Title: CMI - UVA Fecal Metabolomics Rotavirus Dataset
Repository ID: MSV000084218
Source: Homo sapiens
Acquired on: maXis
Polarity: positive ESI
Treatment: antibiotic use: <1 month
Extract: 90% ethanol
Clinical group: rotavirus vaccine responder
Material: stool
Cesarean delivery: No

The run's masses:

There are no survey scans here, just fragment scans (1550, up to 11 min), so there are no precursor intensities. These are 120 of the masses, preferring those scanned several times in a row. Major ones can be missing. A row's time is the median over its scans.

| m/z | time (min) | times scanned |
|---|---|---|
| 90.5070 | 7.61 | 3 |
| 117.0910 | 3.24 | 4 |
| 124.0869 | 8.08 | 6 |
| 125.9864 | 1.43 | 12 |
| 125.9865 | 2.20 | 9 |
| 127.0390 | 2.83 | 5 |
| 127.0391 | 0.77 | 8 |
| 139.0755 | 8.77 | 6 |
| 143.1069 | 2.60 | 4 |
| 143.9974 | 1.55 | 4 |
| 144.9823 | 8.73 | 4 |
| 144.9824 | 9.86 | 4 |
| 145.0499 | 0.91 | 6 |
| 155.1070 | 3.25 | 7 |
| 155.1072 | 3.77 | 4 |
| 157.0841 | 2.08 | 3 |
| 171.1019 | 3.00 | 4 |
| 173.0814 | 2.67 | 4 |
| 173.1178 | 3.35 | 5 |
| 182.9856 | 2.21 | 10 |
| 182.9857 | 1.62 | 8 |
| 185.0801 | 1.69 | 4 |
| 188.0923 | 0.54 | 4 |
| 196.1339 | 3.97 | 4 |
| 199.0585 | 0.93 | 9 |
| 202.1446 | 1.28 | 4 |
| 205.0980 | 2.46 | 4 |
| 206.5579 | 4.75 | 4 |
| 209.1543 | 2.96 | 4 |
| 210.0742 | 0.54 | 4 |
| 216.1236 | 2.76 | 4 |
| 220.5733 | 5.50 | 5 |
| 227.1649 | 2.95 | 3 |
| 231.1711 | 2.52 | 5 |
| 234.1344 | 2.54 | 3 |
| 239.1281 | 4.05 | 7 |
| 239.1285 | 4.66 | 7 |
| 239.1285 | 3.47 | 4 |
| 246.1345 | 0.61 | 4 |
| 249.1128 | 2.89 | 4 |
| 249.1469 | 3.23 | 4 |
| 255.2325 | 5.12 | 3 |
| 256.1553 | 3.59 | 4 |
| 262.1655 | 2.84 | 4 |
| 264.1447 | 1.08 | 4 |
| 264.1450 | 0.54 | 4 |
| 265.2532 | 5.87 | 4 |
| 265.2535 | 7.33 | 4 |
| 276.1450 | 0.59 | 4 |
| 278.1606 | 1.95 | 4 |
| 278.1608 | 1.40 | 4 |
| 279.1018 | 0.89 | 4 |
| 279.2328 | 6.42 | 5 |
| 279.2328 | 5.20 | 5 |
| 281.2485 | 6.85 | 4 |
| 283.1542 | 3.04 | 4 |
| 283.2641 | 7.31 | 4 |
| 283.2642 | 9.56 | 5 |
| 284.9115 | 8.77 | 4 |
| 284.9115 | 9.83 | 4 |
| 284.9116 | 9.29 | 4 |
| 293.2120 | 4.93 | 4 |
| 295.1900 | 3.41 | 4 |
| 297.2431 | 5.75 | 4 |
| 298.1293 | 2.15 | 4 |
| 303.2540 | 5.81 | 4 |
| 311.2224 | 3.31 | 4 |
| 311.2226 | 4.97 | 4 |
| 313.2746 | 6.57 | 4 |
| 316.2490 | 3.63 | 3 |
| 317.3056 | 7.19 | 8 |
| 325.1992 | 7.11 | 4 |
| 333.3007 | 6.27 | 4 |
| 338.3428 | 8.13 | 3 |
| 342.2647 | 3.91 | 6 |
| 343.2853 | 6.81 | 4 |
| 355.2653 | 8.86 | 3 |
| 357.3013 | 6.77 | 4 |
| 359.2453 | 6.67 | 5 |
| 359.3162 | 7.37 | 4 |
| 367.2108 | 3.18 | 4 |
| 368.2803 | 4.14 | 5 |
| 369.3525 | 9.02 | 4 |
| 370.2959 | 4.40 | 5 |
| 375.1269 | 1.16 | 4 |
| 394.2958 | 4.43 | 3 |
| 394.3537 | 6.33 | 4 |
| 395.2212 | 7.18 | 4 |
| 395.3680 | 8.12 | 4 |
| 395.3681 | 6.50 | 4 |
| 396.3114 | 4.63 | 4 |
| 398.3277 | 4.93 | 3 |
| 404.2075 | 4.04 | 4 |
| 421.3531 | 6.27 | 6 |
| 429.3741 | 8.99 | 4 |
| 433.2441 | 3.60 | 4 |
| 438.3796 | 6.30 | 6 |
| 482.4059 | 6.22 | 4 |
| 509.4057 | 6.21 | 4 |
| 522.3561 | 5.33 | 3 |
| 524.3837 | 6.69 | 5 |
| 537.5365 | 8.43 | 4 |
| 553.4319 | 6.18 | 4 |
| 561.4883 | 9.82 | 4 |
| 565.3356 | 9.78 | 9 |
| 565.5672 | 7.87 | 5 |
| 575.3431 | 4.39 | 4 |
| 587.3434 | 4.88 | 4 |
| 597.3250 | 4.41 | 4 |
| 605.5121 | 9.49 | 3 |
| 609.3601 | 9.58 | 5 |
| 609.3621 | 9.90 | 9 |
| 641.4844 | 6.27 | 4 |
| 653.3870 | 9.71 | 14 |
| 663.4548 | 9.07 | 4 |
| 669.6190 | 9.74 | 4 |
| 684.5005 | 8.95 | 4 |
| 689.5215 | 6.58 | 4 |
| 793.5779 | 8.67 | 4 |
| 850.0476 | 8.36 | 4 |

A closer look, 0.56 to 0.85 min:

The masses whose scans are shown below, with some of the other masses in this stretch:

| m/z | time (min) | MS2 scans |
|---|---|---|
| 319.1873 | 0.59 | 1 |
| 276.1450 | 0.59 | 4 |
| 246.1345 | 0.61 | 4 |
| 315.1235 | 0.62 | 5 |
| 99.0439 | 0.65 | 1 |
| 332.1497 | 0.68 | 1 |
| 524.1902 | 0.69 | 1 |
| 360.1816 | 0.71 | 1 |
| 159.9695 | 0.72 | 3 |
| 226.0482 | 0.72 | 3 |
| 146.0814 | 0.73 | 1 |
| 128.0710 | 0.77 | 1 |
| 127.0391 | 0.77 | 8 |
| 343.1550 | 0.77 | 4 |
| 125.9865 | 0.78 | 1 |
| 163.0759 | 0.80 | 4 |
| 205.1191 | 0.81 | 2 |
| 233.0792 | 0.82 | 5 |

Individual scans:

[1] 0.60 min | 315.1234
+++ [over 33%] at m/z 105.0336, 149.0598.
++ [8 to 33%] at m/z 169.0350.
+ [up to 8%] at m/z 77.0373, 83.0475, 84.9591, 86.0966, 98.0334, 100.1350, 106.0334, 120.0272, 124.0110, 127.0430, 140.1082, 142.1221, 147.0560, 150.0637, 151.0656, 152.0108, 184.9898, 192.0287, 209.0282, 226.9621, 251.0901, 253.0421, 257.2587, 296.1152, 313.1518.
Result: Ion C18H19O5+, likely [M+H]+ of C18H18O5; structure open. A better scan would help confirm this.
Peak assignments:
  m/z 105.0336 C7H5O+
  m/z 149.0598 C9H9O2+
Chance of each structure for C18H18O5 [M+H]+:
  31% Diethylene glycol dibenzoate, O=C(OCCOCCOC(=O)c1ccccc1)c1ccccc1
  69% other

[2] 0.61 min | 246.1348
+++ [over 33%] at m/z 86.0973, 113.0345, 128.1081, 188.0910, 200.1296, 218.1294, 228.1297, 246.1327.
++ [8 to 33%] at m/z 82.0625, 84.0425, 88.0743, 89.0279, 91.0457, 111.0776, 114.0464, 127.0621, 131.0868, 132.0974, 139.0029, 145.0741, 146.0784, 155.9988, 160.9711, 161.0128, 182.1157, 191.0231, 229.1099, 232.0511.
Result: Composition C11H20NO5+; not identified further. A better scan would help confirm this. Some main peaks are unassigned, so the spectrum may be mixed.

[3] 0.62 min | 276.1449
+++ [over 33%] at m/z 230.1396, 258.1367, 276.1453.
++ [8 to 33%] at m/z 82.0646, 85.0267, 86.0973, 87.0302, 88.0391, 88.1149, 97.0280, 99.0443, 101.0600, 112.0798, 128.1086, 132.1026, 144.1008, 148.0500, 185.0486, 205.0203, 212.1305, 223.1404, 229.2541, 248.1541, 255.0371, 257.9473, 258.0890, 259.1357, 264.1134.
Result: Composition C12H22NO6+; not identified further.

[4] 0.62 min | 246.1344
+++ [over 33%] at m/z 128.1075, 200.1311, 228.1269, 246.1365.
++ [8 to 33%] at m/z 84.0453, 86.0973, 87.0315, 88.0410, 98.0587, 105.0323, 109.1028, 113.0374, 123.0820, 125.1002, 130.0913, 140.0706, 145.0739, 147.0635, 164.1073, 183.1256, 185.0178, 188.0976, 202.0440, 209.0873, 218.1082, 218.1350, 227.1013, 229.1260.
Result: Fragments with one fitting formula: 140.0706 C7H10NO2+, 128.1075 C7H14NO+.

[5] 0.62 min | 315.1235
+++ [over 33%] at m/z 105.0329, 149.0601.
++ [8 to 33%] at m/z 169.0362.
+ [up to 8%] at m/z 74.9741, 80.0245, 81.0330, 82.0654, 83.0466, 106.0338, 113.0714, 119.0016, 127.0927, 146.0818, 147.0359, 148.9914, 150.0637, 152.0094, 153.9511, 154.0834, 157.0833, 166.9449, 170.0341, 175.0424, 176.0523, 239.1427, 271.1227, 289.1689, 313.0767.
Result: Ion C18H19O5+, likely [M+H]+ of C18H18O5; structure open. A better scan would help confirm this.
Peak assignments:
  m/z 105.0329 C7H5O+
  m/z 149.0601 C9H9O2+
Chance of each structure for C18H18O5 [M+H]+:
  31% Diethylene glycol dibenzoate, O=C(OCCOCCOC(=O)c1ccccc1)c1ccccc1
  69% other

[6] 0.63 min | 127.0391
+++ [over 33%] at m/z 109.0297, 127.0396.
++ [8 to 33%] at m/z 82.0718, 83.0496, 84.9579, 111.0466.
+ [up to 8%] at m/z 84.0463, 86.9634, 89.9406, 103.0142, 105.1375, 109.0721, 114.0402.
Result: Composition C6H7O3+; not identified further. A better scan would help confirm this.

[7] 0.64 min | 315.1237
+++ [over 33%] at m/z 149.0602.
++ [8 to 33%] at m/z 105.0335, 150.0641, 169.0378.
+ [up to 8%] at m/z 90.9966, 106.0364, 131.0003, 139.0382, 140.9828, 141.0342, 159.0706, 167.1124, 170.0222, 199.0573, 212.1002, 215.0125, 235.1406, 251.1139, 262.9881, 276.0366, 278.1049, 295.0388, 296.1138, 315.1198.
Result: Ion C18H19O5+, likely [M+H]+ of C18H18O5; structure open. A better scan would help confirm this.
Peak assignments:
  m/z 105.0335 C7H5O+
  m/z 149.0602 C9H9O2+
  m/z 315.1198 precursor
Chance of each structure for C18H18O5 [M+H]+:
  31% Diethylene glycol dibenzoate, O=C(OCCOCCOC(=O)c1ccccc1)c1ccccc1
  69% other

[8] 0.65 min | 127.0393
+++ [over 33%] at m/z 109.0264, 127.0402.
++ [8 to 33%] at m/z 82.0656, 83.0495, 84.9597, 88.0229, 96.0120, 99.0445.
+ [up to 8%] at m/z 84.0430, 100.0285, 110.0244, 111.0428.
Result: Composition C6H7O3+; not identified further. A better scan would help confirm this.

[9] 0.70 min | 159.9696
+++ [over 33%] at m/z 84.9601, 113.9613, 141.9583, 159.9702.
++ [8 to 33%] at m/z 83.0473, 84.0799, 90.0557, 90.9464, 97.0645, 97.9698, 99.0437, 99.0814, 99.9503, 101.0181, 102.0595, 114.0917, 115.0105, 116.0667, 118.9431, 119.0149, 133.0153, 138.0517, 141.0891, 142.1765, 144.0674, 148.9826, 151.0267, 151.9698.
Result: Ion formula probably C4H2NO4S+. A better scan would help confirm this. Some main peaks are unassigned, so the spectrum may be mixed.

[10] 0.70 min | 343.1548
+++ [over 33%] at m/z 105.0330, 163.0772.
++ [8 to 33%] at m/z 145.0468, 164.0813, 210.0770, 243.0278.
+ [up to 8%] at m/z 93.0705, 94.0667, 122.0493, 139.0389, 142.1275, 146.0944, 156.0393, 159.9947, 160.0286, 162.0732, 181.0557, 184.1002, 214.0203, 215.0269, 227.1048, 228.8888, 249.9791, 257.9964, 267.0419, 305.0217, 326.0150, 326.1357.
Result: Ion C20H23O5+, likely [M+H]+ of C20H22O5; structure open. Some main peaks are unassigned, so the spectrum may be mixed.

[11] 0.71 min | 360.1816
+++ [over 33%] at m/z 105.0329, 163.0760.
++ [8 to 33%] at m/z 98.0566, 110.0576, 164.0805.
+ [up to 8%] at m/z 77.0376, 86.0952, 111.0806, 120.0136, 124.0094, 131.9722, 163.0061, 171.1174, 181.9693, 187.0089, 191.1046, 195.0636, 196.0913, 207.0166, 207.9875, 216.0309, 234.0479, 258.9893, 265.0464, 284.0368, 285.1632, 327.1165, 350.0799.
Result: Composition C20H26NO5+; not identified further.
Peak assignments:
  m/z 105.0329 C7H5O+
  m/z 111.0806 C7H11O+
  m/z 163.0760 C10H11O2+
  m/z 171.1174 C13H15+

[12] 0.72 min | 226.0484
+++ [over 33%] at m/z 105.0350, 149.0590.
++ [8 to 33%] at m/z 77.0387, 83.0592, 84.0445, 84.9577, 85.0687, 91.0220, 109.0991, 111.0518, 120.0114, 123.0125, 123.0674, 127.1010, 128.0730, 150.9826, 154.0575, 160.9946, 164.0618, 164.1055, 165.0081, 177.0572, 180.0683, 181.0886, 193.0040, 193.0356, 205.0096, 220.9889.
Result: Ion formula probably C11H9NNaO3+. This ion alone may not settle the call. Some main peaks are unassigned, so the spectrum may be mixed.

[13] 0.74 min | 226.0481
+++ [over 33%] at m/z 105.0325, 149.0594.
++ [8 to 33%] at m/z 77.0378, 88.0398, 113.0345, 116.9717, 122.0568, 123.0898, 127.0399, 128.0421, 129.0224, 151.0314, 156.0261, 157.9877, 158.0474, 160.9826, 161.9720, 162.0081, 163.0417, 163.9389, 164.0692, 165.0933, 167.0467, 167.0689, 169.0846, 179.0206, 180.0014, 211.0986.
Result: Ion formula probably C11H9NNaO3+. This ion alone may not settle the call.

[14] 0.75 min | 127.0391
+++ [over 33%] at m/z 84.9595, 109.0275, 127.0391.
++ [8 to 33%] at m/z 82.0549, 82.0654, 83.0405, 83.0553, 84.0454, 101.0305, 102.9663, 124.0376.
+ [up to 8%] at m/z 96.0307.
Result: Composition C6H7O3+; not identified further. A better scan would help confirm this.

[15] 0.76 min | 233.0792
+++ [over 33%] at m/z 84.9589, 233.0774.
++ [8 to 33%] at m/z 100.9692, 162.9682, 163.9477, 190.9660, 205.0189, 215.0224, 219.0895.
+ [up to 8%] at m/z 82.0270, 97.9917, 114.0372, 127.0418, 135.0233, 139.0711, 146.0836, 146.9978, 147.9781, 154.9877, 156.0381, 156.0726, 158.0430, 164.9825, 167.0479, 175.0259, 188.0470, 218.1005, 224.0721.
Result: Ion formula probably C11H14NaO4+. This ion alone may not settle the call.

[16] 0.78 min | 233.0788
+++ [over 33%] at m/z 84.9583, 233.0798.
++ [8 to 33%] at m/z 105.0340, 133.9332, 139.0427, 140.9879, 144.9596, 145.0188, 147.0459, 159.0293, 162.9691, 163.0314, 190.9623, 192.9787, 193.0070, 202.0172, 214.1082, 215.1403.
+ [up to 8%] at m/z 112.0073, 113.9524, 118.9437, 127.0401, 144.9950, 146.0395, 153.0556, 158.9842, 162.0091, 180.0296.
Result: Ion formula probably C11H14NaO4+. This ion alone may not settle the call.

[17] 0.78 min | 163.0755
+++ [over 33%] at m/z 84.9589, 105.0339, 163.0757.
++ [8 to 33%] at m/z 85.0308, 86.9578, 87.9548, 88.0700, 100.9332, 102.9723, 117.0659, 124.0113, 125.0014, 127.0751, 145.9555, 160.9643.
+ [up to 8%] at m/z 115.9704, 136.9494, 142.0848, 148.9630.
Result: Composition C10H11O2+; not identified further. Possibly formed in the source.

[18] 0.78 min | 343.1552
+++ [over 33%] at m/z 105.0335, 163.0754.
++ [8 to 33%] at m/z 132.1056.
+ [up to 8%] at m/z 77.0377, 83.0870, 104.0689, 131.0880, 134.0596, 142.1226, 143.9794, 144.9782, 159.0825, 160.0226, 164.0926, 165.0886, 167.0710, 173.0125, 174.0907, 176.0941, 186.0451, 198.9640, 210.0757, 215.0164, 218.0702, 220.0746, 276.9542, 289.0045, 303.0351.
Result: [M+H]+ of C20H22O5; probably Di(propylene glycol) dibenzoate, CC(COCC(C)OC(=O)c1ccccc1)OC(=O)c1ccccc1 or a near isomer. Class: Benzene and substituted derivatives.
Peak assignments:
  m/z 77.0377 C6H5+
  m/z 105.0335 C7H5O+
  m/z 163.0754 C10H11O2+
  m/z 167.0710 C9H11O3+
Chance of each structure for C20H22O5 [M+H]+:
  43% Di(propylene glycol) dibenzoate, CC(COCC(C)OC(=O)c1ccccc1)OC(=O)c1ccccc1
  9% 2-(2-benzoyloxypropoxy)propyl benzoate, CC(COC(=O)c1ccccc1)OCC(C)OC(=O)c1ccccc1
  7% 3-(3-benzoyloxypropoxy)propyl benzoate, O=C(OCCCOCCCOC(=O)c1ccccc1)c1ccccc1
  3% 3-(2-benzoyloxypropoxy)propyl benzoate, CC(COCCCOC(=O)c1ccccc1)OC(=O)c1ccccc1
  38% other

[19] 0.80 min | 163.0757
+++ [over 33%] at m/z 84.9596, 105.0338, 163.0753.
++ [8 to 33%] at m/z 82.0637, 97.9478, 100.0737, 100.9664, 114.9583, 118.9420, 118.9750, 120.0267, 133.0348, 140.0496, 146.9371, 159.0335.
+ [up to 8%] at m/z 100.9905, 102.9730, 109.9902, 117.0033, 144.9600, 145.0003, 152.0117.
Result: Composition C10H11O2+; not identified further. Possibly formed in the source.

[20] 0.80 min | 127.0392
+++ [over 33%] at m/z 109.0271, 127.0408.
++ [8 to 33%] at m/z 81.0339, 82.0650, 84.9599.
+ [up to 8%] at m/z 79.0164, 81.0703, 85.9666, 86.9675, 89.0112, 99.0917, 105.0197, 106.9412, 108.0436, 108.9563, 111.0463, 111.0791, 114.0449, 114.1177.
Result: Neutral losses: CH2O2 to 81.0339. Fragments with one fitting formula: 81.0339 C5H5O+.

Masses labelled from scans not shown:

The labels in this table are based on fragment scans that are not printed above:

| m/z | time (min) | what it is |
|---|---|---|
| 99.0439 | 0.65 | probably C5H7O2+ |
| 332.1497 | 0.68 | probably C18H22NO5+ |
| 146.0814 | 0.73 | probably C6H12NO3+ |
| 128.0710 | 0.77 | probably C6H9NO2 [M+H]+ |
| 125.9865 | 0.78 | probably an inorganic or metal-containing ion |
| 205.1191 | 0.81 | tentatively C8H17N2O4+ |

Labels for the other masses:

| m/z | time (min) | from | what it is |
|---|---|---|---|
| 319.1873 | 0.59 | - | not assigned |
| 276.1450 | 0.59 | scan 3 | probably C12H22NO6+ |
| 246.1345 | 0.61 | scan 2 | probably C11H20NO5+ (the spectrum may be mixed) |
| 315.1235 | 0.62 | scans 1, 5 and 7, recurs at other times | probably C18H18O5 [M+H]+ (perhaps background, or a peak's tail) |
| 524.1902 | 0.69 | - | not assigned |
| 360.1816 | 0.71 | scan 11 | C20H26NO5+ |
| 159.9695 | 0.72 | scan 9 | tentatively C4H2NO4S+ (the spectrum may be mixed) |
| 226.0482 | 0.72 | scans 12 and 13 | tentatively C11H9NNaO3+ (the spectrum may be mixed) |
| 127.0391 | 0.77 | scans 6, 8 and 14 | probably C6H7O3+ |
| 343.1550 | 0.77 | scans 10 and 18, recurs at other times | likely Di(propylene glycol) dibenzoate or an isomer, C20H22O5 [M+H]+, usually a lab contaminant (perhaps background, or a peak's tail) |
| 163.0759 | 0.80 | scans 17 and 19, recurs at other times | probably C10H11O2+ (perhaps background, or a peak's tail) |
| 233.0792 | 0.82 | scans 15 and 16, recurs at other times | tentatively C11H14NaO4+ (perhaps background, or a peak's tail) |